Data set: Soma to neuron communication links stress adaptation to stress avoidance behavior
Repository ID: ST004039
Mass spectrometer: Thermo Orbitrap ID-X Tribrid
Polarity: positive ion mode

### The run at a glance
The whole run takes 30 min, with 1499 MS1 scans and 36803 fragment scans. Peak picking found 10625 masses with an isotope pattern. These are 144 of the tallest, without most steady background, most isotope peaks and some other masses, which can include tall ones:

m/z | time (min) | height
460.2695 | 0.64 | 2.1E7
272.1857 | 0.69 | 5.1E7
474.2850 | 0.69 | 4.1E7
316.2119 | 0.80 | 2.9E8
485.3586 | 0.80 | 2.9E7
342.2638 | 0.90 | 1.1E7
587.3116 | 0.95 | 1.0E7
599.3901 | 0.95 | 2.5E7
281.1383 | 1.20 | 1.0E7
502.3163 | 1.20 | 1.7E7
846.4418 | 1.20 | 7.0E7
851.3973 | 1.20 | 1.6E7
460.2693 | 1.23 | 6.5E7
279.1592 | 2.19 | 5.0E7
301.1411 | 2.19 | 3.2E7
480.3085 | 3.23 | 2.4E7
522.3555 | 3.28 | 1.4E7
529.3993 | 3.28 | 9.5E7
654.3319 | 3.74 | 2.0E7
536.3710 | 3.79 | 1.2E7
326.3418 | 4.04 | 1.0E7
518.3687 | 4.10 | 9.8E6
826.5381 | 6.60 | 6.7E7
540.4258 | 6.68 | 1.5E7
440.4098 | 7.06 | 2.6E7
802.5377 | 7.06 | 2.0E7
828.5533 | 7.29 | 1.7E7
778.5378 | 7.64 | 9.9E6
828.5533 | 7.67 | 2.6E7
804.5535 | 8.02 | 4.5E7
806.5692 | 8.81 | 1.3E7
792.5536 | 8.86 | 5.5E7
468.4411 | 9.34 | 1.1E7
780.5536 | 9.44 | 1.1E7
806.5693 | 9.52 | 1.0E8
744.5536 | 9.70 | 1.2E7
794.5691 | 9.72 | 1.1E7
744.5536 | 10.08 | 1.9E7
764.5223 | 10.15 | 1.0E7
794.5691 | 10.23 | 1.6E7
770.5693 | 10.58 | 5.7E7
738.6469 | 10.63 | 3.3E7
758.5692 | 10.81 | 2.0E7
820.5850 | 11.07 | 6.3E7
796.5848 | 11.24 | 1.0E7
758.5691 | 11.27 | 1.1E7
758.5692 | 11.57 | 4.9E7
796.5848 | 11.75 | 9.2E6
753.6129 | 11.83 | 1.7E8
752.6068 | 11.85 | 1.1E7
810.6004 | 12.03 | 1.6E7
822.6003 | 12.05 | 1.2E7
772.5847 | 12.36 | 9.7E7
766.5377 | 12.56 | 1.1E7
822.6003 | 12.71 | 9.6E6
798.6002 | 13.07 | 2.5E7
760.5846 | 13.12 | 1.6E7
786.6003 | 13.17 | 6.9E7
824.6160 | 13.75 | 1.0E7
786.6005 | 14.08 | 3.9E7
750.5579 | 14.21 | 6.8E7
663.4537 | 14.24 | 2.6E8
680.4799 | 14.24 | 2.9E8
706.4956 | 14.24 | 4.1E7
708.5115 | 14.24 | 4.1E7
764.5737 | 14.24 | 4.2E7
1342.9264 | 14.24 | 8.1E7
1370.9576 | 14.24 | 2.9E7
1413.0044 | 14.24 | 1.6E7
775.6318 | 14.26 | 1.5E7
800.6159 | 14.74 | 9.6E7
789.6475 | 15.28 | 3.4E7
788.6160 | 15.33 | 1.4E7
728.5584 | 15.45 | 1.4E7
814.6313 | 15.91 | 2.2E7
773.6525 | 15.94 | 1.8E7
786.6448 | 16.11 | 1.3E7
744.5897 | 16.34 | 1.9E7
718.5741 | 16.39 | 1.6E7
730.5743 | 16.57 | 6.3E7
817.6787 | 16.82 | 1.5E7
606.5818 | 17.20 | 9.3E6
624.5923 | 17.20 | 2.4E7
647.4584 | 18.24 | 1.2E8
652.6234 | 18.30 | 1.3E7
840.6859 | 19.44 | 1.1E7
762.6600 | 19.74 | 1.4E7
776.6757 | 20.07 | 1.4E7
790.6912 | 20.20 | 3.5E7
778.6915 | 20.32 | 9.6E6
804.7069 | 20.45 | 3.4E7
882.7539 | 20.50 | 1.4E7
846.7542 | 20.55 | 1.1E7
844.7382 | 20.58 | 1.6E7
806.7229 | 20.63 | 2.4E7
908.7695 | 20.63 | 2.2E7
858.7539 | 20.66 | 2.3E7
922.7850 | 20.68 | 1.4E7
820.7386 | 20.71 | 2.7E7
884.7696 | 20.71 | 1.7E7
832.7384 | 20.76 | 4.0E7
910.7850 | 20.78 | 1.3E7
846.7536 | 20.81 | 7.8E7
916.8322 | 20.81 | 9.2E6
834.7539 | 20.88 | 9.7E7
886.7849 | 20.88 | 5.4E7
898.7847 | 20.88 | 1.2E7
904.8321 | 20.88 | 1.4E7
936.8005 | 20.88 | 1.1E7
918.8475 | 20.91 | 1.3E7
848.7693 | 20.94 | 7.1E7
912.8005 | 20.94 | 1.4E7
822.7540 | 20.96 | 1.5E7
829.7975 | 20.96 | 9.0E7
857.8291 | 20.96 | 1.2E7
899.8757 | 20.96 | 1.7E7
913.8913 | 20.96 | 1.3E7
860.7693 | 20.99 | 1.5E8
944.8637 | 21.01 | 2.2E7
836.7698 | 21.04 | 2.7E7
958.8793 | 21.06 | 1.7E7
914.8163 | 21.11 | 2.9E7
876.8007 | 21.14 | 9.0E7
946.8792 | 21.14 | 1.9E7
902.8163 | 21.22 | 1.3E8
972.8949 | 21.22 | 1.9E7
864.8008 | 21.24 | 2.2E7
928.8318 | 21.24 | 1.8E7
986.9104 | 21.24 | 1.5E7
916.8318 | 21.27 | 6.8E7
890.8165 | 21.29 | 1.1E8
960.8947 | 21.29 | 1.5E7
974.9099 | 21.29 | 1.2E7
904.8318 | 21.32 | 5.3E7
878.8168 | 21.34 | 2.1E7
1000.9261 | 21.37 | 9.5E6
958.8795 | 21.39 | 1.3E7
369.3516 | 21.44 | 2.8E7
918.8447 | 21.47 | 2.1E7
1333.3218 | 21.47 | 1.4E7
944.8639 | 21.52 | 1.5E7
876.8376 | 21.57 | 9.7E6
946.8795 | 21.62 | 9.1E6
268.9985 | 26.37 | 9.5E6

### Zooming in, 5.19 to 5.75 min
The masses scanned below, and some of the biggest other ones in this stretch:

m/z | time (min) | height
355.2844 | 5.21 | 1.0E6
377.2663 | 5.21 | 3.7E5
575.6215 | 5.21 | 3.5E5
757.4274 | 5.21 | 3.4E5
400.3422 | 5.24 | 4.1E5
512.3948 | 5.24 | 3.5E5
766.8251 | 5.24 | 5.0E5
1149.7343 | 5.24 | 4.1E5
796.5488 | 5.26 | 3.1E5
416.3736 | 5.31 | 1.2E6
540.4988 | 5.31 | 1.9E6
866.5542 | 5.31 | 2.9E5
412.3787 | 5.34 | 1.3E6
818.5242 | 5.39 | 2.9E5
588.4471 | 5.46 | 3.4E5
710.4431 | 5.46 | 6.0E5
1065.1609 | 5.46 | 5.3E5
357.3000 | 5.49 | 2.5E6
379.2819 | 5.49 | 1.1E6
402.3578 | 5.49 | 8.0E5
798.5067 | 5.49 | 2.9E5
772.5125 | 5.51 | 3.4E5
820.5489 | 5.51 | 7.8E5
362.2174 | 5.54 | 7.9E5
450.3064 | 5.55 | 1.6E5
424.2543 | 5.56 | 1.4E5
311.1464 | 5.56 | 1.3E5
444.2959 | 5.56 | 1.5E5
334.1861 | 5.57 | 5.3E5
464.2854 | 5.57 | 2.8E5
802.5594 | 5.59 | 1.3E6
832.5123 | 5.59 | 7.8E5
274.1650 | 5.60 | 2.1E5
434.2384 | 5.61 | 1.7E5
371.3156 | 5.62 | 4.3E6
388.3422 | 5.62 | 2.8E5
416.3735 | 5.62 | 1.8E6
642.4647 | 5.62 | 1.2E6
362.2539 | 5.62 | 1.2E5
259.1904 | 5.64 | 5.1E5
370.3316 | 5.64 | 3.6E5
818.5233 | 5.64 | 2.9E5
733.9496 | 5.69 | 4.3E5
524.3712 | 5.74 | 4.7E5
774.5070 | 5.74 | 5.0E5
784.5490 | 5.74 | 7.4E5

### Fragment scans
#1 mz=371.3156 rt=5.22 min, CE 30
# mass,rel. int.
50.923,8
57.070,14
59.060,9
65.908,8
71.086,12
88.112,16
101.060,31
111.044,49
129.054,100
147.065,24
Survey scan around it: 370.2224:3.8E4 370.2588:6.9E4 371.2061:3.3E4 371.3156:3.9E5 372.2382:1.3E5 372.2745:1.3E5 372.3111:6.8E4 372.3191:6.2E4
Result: Putatively Di(2-ethylhexyl) adipate (C22H42O4, [M+H]+): CCCCC(CC)COC(=O)CCCCC(=O)OCC(CC)CCCC Regioisomers cannot be ruled out by MS2.
Assigned peaks: 57.070 C4H9+; 71.086 C5H11+; 101.060 C5H9O2+; 111.044 C6H7O2+; 129.054 C6H9O3+; 147.065 C6H11O4+

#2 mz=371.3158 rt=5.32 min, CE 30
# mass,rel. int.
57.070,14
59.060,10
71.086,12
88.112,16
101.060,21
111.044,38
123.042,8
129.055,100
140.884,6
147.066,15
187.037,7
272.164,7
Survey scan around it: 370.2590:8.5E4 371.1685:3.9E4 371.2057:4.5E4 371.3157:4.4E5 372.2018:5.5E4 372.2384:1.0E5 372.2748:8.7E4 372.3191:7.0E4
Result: Likely Di(2-ethylhexyl) adipate, CCCCC(CC)COC(=O)CCCCC(=O)OCC(CC)CCCC (C22H42O4, [M+H]+). Class: Fatty Acyls.
Assigned peaks: 57.070 C4H9+; 71.086 C5H11+; 101.060 C5H9O2+; 111.044 C6H7O2+; 129.055 C6H9O3+; 147.066 C6H11O4+
Possible structures for C22H42O4 [M+H]+ (probability): 86% Di(2-ethylhexyl) adipate, CCCCC(CC)COC(=O)CCCCC(=O)OCC(CC)CCCC; 14% something else

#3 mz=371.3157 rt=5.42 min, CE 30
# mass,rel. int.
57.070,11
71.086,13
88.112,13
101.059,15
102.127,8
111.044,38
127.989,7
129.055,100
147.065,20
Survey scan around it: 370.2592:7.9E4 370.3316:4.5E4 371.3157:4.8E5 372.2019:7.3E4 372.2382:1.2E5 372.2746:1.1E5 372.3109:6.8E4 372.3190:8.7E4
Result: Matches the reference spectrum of Di(2-ethylhexyl) adipate. Formula C22H42O4, ion [M+H]+, structure CCCCC(CC)COC(=O)CCCCC(=O)OCC(CC)CCCC. Isomers are not excluded.
Assigned peaks: 57.070 C4H9+; 71.086 C5H11+; 101.059 C5H9O2+; 111.044 C6H7O2+; 129.055 C6H9O3+; 147.065 C6H11O4+

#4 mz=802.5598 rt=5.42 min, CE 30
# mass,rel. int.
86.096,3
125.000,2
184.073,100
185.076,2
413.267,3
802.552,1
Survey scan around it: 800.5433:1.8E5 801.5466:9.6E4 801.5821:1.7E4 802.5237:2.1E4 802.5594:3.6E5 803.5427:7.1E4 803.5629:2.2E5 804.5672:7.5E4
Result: Best ion formula, uncertain: C43H81NO10P+.
Assigned peaks: 184.073 C5H15NO4P+; 802.552 precursor

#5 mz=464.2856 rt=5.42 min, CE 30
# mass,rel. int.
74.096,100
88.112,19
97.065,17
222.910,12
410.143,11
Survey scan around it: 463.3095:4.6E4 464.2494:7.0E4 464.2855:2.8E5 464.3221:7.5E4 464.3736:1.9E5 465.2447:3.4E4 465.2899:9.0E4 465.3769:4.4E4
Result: Best ion formula, uncertain: C22H42NO9+. Another ion of the same compound would help confirm this. The spectrum may be mixed.
Assigned peaks: 74.096 C4H12N+; 88.112 C5H14N+; 97.065 C6H9O+

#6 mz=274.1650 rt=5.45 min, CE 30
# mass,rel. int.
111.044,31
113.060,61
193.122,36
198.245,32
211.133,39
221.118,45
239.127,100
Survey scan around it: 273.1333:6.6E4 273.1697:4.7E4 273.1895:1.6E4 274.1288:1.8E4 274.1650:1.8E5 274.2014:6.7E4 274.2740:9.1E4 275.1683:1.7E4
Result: Ion C13H24NO5+, likely [M+NH4]+ of C13H20O5; structure open.
Assigned peaks: 111.044 C6H7O2+; 113.060 C6H9O2+; 193.122 C12H17O2+; 211.133 C12H19O3+; 239.127 C13H19O4+

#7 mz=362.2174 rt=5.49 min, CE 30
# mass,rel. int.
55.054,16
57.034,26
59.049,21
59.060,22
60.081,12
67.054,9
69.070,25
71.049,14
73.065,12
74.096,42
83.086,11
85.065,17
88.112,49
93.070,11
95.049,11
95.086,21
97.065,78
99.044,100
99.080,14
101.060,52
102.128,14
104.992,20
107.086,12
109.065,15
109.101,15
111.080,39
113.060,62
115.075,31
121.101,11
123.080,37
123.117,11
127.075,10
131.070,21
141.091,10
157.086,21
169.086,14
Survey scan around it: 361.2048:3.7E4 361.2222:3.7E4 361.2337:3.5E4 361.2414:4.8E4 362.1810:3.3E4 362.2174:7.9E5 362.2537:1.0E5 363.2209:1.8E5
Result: Ion formula C17H32NO7+; adduct and structure open.
Assigned peaks: 55.054 C4H7+; 57.034 C3H5O+; 59.049 C3H7O+; 67.054 C5H7+; 69.070 C5H9+; 71.049 C4H7O+; 73.065 C4H9O+; 83.086 C6H11+; 85.065 C5H9O+; 93.070 C7H9+; 95.049 C6H7O+; 95.086 C7H11+; 97.065 C6H9O+; 99.044 C5H7O2+; 99.080 C6H11O+; 101.060 C5H9O2+; 107.086 C8H11+; 109.065 C7H9O+; 109.101 C8H13+; 111.080 C7H11O+; 113.060 C6H9O2+; 115.075 C6H11O2+; 121.101 C9H13+; 123.080 C8H11O+; 123.117 C9H15+; 127.075 C7H11O2+; 131.070 C6H11O3+; 141.091 C8H13O2+; 157.086 C8H13O3+; 169.086 C9H13O3+

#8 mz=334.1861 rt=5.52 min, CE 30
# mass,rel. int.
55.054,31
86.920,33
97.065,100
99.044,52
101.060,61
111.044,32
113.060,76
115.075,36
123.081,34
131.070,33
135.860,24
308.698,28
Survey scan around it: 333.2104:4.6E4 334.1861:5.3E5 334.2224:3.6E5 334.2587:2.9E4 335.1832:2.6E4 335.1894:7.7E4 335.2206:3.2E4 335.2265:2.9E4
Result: Ion formula C15H28NO7+; adduct and structure open.
Assigned peaks: 55.054 C4H7+; 97.065 C6H9O+; 99.044 C5H7O2+; 101.060 C5H9O2+; 111.044 C6H7O2+; 113.060 C6H9O2+; 115.075 C6H11O2+; 123.081 C8H11O+; 131.070 C6H11O3+

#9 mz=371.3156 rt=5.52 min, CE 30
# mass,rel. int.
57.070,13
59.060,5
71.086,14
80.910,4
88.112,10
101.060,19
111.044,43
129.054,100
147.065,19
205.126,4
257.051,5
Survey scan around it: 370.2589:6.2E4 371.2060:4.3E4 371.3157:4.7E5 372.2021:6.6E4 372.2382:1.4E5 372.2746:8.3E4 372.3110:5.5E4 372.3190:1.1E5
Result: Level 2: Di(2-ethylhexyl) adipate | C22H42O4 | [M+H]+ | CCCCC(CC)COC(=O)CCCCC(=O)OCC(CC)CCCC. Class: Lipids and lipid-like molecules > Fatty Acyls.
Assigned peaks: 57.070 C4H9+; 71.086 C5H11+; 101.060 C5H9O2+; 111.044 C6H7O2+; 129.054 C6H9O3+; 147.065 C6H11O4+

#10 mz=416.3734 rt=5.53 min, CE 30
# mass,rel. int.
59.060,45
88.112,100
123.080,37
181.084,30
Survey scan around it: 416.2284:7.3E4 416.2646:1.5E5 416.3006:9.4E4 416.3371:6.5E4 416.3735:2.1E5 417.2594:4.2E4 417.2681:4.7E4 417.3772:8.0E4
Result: Ion formula C24H50NO4+; adduct and structure open.
Assigned peaks: 123.080 C8H11O+

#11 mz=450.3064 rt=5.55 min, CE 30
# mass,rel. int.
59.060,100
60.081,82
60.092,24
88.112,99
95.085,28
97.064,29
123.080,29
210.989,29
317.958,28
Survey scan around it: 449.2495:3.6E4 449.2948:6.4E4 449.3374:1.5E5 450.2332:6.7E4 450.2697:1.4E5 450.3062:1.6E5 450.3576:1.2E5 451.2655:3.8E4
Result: Small ions: 123.080 C8H11O+, 97.064 C6H9O+, 95.085 C7H11+, 88.112 C5H14N+, 60.081 C3H10N+, 59.060 C2H7N2+. No formula scored well. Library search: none. The spectrum may be mixed.

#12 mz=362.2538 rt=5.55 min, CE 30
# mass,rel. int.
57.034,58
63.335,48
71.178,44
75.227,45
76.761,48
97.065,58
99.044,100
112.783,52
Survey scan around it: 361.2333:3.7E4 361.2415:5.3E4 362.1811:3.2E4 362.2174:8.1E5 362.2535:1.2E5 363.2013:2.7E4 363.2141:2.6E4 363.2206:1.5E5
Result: Best ion formula, uncertain: C18H36NO6+. Some main peaks are unassigned, so the spectrum may be mixed. The spectrum may be mixed.

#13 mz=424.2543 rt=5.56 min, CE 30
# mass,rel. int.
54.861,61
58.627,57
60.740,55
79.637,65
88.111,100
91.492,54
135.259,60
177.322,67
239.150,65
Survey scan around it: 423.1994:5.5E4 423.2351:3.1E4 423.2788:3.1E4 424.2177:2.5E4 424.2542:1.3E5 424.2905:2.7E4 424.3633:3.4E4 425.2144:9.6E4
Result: Best ion formula, uncertain: C19H38NO9+. Another ion of the same compound would help confirm this. Some main peaks are unassigned, so the spectrum may be mixed.

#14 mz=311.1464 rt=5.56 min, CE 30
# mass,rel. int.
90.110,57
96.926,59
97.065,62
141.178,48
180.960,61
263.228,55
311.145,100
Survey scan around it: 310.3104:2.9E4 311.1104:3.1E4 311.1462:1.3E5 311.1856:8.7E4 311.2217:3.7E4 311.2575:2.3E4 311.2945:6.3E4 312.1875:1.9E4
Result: Best ion formula, uncertain: C14H24NaO6+. Another ion of the same compound would help confirm this. Some main peaks are unassigned, so the spectrum may be mixed. The spectrum may be mixed.

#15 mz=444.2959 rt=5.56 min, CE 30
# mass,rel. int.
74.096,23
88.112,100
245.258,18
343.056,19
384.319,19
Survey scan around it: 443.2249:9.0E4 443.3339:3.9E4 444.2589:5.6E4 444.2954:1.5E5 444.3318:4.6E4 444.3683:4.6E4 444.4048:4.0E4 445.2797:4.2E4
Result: Small ions: 88.112 C5H14N+, 74.096 C4H12N+. No formula scored well. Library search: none. The spectrum may be mixed.

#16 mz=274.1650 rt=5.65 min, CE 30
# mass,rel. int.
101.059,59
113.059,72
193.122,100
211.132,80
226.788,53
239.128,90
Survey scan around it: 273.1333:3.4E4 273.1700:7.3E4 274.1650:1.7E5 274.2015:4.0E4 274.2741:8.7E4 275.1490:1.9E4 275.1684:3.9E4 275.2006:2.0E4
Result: Ion C13H24NO5+, likely [M+NH4]+ of C13H20O5; structure open.
Assigned peaks: 101.059 C5H9O2+; 113.059 C6H9O2+; 193.122 C12H17O2+; 211.132 C12H19O3+; 239.128 C13H19O4+

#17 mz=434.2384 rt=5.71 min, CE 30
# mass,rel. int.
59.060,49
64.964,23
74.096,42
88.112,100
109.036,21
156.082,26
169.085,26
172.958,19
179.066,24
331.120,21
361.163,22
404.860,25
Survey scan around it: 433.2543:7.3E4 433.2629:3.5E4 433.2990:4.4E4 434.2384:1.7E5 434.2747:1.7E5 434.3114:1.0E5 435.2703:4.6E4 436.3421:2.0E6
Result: Small ions: 88.112 C5H14N+, 74.096 C4H12N+, 59.060 C2H7N2+. No formula scored well. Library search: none. The spectrum may be mixed.

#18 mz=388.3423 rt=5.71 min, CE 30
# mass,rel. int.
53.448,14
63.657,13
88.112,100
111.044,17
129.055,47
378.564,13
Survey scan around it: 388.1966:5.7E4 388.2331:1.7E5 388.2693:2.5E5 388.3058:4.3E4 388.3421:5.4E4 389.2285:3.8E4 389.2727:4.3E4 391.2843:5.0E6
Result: This mass peaks at the same time as that of scan 1, and the two masses fit one molecule, C22H42O4, as [M+H]+ there and [M+NH4]+ here. That would make the ion C22H46NO4+.
Assigned peaks: 111.044 C6H7O2+; 129.055 C6H9O3+

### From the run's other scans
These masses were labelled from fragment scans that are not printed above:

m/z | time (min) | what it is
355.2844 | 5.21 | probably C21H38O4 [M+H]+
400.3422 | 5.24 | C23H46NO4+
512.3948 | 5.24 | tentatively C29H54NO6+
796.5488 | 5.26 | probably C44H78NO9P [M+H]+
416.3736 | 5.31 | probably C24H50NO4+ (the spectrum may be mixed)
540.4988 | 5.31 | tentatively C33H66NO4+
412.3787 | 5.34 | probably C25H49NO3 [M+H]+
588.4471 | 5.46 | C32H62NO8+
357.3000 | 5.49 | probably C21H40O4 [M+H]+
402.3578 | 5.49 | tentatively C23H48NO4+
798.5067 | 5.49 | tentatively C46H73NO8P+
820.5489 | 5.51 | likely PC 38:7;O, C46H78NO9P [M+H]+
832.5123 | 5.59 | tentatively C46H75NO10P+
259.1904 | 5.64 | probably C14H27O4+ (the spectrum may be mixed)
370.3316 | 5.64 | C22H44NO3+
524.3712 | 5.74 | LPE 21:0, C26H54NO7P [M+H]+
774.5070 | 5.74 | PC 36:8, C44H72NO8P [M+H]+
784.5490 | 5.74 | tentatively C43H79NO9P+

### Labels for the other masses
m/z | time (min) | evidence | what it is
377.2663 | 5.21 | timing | probably [M+Na]+ of the molecule that gives 355.2844 (C21H38O4)
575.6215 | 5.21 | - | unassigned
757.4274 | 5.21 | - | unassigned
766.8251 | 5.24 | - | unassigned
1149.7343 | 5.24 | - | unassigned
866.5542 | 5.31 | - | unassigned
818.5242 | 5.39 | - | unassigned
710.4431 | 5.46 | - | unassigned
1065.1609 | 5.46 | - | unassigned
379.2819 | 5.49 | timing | probably [M+Na]+ of the molecule that gives 357.3000 (C21H40O4)
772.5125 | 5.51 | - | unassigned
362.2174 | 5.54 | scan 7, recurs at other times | C17H32NO7+ (perhaps background, or a peak's tail)
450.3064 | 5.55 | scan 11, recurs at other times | unassigned (perhaps background, or a peak's tail)
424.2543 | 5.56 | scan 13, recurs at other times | tentatively C19H38NO9+ (the spectrum may be mixed) (perhaps background, or a peak's tail)
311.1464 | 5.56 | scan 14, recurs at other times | tentatively C14H24NaO6+ (the spectrum may be mixed) (perhaps background, or a peak's tail)
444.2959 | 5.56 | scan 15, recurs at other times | unassigned (perhaps background, or a peak's tail)
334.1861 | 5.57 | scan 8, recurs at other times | C15H28NO7+ (perhaps background, or a peak's tail)
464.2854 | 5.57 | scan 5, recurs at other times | tentatively C22H42NO9+ (the spectrum may be mixed) (perhaps background, or a peak's tail)
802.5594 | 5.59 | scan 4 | tentatively C43H81NO10P+
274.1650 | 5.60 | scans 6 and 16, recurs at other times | probably C13H20O5 [M+NH4]+ (perhaps background, or a peak's tail)
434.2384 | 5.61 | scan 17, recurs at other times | unassigned (perhaps background, or a peak's tail)
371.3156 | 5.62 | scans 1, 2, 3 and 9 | putatively Di(2-ethylhexyl) adipate, C22H42O4 [M+H]+, usually a lab contaminant
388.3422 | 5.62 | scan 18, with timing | probably [M+NH4]+ of the molecule that gives 371.3156 (putatively Di(2-ethylhexyl) adipate), usually a lab contaminant
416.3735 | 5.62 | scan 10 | C24H50NO4+
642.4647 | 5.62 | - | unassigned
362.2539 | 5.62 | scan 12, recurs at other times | tentatively C18H36NO6+ (the spectrum may be mixed) (perhaps background, or a peak's tail)
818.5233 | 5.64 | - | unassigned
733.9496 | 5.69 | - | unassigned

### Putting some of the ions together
- At 5.21 min, 2 masses probably come from one molecule, C21H38O4: 355.2844 [M+H]+ and 377.2663 [M+Na]+.
- At 5.49 min, 2 masses probably come from one molecule, C21H40O4: 357.3000 [M+H]+ and 379.2819 [M+Na]+.
- At 5.62 min, 2 masses probably come from one molecule, putatively Di(2-ethylhexyl) adipate (C22H42O4), usually a lab contaminant: 371.3156 [M+H]+ and 388.3422 [M+NH4]+.